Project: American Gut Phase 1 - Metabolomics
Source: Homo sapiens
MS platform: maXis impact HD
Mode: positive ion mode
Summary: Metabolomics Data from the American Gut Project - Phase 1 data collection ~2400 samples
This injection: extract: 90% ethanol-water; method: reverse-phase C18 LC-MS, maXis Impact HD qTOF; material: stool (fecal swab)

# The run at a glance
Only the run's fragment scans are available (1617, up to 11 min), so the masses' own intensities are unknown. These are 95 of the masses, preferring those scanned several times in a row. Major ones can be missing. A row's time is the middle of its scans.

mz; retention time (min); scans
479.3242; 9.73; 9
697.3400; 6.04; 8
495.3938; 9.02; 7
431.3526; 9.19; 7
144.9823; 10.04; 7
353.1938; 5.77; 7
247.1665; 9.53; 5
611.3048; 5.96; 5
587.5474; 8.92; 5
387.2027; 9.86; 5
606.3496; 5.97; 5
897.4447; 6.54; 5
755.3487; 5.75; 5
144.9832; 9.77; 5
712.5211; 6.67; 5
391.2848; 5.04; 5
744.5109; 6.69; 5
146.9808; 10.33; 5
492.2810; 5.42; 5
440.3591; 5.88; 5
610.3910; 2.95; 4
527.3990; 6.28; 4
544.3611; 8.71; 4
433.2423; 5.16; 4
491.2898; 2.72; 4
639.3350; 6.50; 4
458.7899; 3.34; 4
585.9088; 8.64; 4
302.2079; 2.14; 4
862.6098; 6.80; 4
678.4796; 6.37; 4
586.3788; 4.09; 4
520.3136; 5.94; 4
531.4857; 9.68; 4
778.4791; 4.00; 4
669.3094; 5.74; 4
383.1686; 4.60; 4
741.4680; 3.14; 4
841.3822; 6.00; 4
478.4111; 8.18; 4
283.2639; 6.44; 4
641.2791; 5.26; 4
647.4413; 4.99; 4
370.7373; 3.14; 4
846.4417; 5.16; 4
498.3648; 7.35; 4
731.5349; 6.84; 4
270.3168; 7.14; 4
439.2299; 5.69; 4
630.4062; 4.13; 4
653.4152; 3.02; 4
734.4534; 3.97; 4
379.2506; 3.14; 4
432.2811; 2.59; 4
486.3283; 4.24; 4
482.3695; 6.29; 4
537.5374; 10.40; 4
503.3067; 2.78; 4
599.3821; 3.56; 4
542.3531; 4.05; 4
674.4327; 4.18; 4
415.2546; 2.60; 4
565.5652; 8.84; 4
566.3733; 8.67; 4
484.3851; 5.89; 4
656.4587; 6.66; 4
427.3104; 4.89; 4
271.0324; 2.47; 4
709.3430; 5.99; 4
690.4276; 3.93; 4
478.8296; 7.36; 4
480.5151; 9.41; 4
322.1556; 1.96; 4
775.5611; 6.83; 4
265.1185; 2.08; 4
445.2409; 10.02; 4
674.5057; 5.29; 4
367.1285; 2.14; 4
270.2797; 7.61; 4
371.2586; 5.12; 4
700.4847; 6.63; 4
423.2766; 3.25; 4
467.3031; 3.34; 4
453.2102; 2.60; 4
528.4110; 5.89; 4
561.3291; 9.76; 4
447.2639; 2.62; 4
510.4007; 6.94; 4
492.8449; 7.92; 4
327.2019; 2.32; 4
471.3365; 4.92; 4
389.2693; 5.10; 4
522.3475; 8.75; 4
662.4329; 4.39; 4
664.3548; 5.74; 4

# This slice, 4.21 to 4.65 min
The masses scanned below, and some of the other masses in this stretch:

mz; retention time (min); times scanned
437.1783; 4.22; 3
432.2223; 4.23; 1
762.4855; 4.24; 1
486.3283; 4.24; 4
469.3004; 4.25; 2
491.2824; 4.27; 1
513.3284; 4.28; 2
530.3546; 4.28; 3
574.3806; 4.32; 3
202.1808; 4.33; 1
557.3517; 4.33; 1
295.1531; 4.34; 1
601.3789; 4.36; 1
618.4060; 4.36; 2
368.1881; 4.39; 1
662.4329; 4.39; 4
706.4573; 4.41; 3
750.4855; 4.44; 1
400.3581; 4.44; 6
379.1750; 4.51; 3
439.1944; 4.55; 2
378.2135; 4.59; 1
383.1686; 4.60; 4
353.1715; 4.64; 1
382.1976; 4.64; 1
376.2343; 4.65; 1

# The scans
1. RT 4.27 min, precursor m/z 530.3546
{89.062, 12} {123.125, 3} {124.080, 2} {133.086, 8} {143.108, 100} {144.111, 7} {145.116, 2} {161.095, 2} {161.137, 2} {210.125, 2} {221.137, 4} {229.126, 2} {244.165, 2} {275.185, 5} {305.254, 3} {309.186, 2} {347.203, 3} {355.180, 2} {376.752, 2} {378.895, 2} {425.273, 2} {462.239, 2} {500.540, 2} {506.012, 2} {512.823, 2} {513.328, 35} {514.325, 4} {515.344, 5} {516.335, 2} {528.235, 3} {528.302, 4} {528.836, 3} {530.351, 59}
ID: Tentative composition C24H52NO11+. This scan alone may not settle the call.

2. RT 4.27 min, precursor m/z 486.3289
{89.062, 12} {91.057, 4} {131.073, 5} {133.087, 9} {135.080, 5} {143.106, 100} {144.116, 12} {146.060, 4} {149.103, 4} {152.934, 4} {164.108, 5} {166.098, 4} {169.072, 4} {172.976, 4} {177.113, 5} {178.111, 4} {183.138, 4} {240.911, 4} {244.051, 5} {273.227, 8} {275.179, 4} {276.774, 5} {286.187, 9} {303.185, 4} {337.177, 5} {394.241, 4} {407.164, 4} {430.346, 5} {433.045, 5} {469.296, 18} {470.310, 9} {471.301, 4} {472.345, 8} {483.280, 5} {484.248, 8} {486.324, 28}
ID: C22H48NO10+; most likely C22H44O10 as [M+NH4]+. No structure assigned. This scan alone may not settle the call.
Chance of each structure for C22H44O10 [M+NH4]+:
  CCCCCC(=O)OCCOCCOCCOCCOCCOCCOCCOCCO 0.41
  not listed 0.59

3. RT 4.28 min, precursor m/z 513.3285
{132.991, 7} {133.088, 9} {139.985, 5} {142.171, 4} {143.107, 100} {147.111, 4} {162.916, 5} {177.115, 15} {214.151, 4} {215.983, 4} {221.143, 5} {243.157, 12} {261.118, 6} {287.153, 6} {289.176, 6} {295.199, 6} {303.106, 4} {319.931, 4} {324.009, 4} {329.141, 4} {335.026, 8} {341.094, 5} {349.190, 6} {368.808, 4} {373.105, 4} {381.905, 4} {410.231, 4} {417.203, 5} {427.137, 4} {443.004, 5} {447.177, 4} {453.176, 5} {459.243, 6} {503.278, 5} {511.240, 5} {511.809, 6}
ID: Tentative composition C24H49O11+. This scan alone may not settle the call.

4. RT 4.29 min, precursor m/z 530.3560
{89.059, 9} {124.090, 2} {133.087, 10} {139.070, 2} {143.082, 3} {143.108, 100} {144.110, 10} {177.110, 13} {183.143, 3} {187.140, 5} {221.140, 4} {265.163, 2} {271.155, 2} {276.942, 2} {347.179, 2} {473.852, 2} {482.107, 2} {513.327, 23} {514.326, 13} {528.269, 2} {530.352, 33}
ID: Composition C24H52NO11+; not identified further. This scan alone may not settle the call.

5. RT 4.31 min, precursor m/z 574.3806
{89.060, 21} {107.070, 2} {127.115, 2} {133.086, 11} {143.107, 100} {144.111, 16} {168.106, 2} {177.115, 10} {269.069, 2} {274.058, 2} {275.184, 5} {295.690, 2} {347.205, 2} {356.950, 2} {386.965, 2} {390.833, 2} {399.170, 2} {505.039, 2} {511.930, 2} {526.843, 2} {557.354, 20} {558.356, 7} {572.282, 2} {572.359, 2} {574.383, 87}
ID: Composition C26H56NO12+; not identified further. This scan alone may not settle the call.

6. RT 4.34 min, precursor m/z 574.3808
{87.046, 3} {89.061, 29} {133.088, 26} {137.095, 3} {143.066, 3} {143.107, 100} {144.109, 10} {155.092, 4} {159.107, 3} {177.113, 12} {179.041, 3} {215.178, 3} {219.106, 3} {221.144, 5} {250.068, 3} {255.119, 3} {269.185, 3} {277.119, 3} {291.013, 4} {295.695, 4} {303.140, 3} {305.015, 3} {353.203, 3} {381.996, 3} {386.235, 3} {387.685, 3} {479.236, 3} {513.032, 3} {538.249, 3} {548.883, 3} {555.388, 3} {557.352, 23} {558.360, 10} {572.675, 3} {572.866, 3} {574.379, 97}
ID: Composition C26H56NO12+; not identified further. This scan alone may not settle the call.

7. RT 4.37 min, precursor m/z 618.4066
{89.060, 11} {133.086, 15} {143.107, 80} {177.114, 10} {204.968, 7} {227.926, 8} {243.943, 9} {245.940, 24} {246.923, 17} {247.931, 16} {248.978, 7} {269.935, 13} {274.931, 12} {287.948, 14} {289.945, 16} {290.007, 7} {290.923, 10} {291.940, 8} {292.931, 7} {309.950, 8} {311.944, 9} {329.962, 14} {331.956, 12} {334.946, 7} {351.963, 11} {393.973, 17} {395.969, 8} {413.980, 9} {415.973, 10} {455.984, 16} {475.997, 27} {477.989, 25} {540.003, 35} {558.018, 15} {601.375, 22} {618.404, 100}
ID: Peaks explained: 601.375 C28H57O13+, 143.107 C8H15O2+, 89.060 C4H9O2+. C28H60NO13+; most likely C28H56O13 as [M+NH4]+. No structure assigned. Some main peaks are unassigned, so the spectrum may be mixed.

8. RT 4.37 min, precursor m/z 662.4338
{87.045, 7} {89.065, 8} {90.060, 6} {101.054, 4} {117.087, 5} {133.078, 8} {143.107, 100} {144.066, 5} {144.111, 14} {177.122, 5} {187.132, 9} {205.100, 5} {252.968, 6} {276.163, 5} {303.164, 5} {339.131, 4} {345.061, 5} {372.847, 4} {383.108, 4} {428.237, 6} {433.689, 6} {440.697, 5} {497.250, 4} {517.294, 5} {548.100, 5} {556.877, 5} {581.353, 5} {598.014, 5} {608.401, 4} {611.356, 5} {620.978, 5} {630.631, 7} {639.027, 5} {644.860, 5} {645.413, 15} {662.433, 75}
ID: Composition C30H64NO14+; not identified further. This scan alone may not settle the call.

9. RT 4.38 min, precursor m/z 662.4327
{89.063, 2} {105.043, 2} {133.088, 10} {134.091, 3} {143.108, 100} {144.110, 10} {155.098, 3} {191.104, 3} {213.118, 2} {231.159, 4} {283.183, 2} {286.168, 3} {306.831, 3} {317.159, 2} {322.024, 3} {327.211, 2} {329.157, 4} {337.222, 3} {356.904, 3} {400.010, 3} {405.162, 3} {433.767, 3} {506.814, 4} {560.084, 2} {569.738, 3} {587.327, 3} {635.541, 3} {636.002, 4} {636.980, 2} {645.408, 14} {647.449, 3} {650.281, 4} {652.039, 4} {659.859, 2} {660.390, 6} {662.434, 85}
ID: Composition C30H64NO14+; not identified further.

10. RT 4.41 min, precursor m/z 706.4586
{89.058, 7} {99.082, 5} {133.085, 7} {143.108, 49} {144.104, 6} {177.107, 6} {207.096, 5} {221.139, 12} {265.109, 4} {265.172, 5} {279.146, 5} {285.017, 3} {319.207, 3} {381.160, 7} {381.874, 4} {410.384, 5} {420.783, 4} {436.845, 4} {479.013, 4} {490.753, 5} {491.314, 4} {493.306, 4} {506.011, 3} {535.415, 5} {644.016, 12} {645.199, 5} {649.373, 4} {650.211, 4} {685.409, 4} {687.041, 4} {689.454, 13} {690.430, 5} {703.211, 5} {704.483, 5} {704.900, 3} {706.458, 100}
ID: Tentative composition C32H68NO15+. This scan alone may not settle the call.

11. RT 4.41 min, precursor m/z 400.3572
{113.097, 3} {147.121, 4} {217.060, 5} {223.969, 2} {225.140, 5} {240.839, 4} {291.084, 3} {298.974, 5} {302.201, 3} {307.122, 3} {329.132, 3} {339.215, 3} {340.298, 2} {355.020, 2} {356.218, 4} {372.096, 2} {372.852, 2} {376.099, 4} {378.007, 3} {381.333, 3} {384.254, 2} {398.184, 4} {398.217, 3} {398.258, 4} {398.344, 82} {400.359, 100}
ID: Composition C27H46NO+; not identified further. This scan alone may not settle the call.

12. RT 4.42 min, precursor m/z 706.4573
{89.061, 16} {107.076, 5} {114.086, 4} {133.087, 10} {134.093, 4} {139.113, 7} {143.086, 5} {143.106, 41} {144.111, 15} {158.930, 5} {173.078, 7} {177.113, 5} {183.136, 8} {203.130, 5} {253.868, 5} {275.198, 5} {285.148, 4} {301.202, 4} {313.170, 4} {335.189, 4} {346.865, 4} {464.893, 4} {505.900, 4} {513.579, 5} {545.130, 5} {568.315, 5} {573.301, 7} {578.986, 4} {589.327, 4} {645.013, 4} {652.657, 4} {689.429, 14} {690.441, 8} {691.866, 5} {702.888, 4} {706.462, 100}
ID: Tentative composition C32H68NO15+. This scan alone may not settle the call.

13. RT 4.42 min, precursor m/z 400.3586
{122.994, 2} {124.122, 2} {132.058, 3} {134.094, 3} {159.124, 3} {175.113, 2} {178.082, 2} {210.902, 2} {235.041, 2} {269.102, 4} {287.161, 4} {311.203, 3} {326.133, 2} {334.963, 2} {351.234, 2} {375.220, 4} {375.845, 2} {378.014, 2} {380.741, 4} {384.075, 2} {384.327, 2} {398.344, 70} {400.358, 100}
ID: Composition C27H46NO+; not identified further. This scan alone may not settle the call.

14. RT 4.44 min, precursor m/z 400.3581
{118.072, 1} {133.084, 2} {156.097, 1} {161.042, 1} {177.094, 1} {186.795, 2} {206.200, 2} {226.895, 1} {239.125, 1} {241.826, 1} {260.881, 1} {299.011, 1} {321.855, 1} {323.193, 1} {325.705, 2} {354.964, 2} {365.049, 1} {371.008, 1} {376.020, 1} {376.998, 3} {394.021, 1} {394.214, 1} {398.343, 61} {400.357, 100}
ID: Composition C27H46NO+; not identified further. This scan alone may not settle the call.

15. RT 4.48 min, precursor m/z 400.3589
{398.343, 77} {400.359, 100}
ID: Composition C27H46NO+; not identified further. This scan alone may not settle the call.

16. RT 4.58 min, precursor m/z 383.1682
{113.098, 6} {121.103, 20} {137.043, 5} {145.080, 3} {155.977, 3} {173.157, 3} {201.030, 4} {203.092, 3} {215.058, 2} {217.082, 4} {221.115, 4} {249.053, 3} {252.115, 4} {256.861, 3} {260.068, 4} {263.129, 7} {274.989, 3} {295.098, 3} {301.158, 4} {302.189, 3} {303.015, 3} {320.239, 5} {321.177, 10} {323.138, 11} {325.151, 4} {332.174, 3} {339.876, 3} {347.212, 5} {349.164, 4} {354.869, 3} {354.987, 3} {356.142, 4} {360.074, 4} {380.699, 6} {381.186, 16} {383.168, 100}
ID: Tentative composition C17H28NaO8+. This scan alone may not settle the call.

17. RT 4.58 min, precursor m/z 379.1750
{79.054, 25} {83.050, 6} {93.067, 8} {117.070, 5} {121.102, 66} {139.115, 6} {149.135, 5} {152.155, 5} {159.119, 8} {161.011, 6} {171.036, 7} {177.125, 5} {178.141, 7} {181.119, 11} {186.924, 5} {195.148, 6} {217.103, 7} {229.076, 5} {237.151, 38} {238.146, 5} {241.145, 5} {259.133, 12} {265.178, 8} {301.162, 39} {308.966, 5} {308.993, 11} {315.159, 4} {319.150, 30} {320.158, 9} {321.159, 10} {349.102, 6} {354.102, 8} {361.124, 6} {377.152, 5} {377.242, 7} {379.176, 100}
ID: Tentative composition C20H27O7+. This scan alone may not settle the call.

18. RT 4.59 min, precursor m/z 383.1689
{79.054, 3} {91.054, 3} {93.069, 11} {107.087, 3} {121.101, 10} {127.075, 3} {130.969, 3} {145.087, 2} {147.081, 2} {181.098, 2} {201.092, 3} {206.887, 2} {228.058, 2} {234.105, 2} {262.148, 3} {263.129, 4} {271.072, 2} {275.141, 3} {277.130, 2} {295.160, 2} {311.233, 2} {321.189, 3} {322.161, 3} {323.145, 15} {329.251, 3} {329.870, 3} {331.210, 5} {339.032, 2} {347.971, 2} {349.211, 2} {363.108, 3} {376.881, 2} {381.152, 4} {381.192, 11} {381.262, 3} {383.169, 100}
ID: Tentative composition C17H28NaO8+. This scan alone may not settle the call.

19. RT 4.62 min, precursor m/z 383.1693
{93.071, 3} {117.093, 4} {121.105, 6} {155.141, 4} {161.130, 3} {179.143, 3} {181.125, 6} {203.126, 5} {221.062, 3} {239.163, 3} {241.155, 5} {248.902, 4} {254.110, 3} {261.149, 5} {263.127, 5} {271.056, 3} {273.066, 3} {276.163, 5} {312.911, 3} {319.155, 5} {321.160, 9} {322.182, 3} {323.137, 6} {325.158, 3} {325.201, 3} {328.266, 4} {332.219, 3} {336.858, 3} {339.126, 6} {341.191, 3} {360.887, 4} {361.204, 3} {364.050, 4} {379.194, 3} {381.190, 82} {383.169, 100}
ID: Tentative composition C17H28NaO8+. This scan alone may not settle the call.

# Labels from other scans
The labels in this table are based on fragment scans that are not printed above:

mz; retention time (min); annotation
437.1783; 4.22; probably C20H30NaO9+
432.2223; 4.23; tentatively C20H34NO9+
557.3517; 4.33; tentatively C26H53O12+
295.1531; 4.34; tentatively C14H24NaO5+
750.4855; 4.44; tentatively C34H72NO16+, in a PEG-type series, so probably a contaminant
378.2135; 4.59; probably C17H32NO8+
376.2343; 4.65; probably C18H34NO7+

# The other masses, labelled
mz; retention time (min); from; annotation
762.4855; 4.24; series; probably an ethoxylated polymer, in a series 44.026 Da apart in neutral mass
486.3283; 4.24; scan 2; probably C22H44O10 [M+NH4]+, in a PEG-type series, so probably a contaminant
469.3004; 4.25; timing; probably [M+H]+ of the molecule that gives 486.3283 (C22H44O10), in a PEG-type series, so probably a contaminant
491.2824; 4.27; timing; probably [M+Na]+ of the molecule that gives 486.3283 (C22H44O10), in a PEG-type series, so probably a contaminant
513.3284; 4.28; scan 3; tentatively C24H49O11+
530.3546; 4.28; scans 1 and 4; tentatively C24H52NO11+, in a PEG-type series, so probably a contaminant
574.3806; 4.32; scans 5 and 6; probably C26H56NO12+, in a PEG-type series, so probably a contaminant
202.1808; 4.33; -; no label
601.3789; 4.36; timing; probably [M+H]+ of the molecule that gives 618.4060 (C28H56O13), in a PEG-type series, so probably a contaminant
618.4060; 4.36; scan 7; probably C28H56O13 [M+NH4]+ (the spectrum may be mixed), in a PEG-type series, so probably a contaminant
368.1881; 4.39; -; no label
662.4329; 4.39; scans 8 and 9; probably C30H64NO14+, in a PEG-type series, so probably a contaminant
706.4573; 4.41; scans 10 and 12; tentatively C32H68NO15+, in a PEG-type series, so probably a contaminant
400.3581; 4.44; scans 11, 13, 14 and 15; probably C27H46NO+
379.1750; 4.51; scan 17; tentatively C20H27O7+
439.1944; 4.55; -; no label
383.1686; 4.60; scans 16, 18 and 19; tentatively C17H28NaO8+
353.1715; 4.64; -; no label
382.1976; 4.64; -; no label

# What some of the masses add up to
- At 4.24 min, 3 masses probably come from one molecule, C22H44O10, in a PEG-type series, so probably a contaminant: 486.3283 [M+NH4]+, 469.3004 [M+H]+ and 491.2824 [M+Na]+.
- At 4.36 min, 2 masses probably come from one molecule, C28H56O13, in a PEG-type series, so probably a contaminant: 618.4060 [M+NH4]+ and 601.3789 [M+H]+.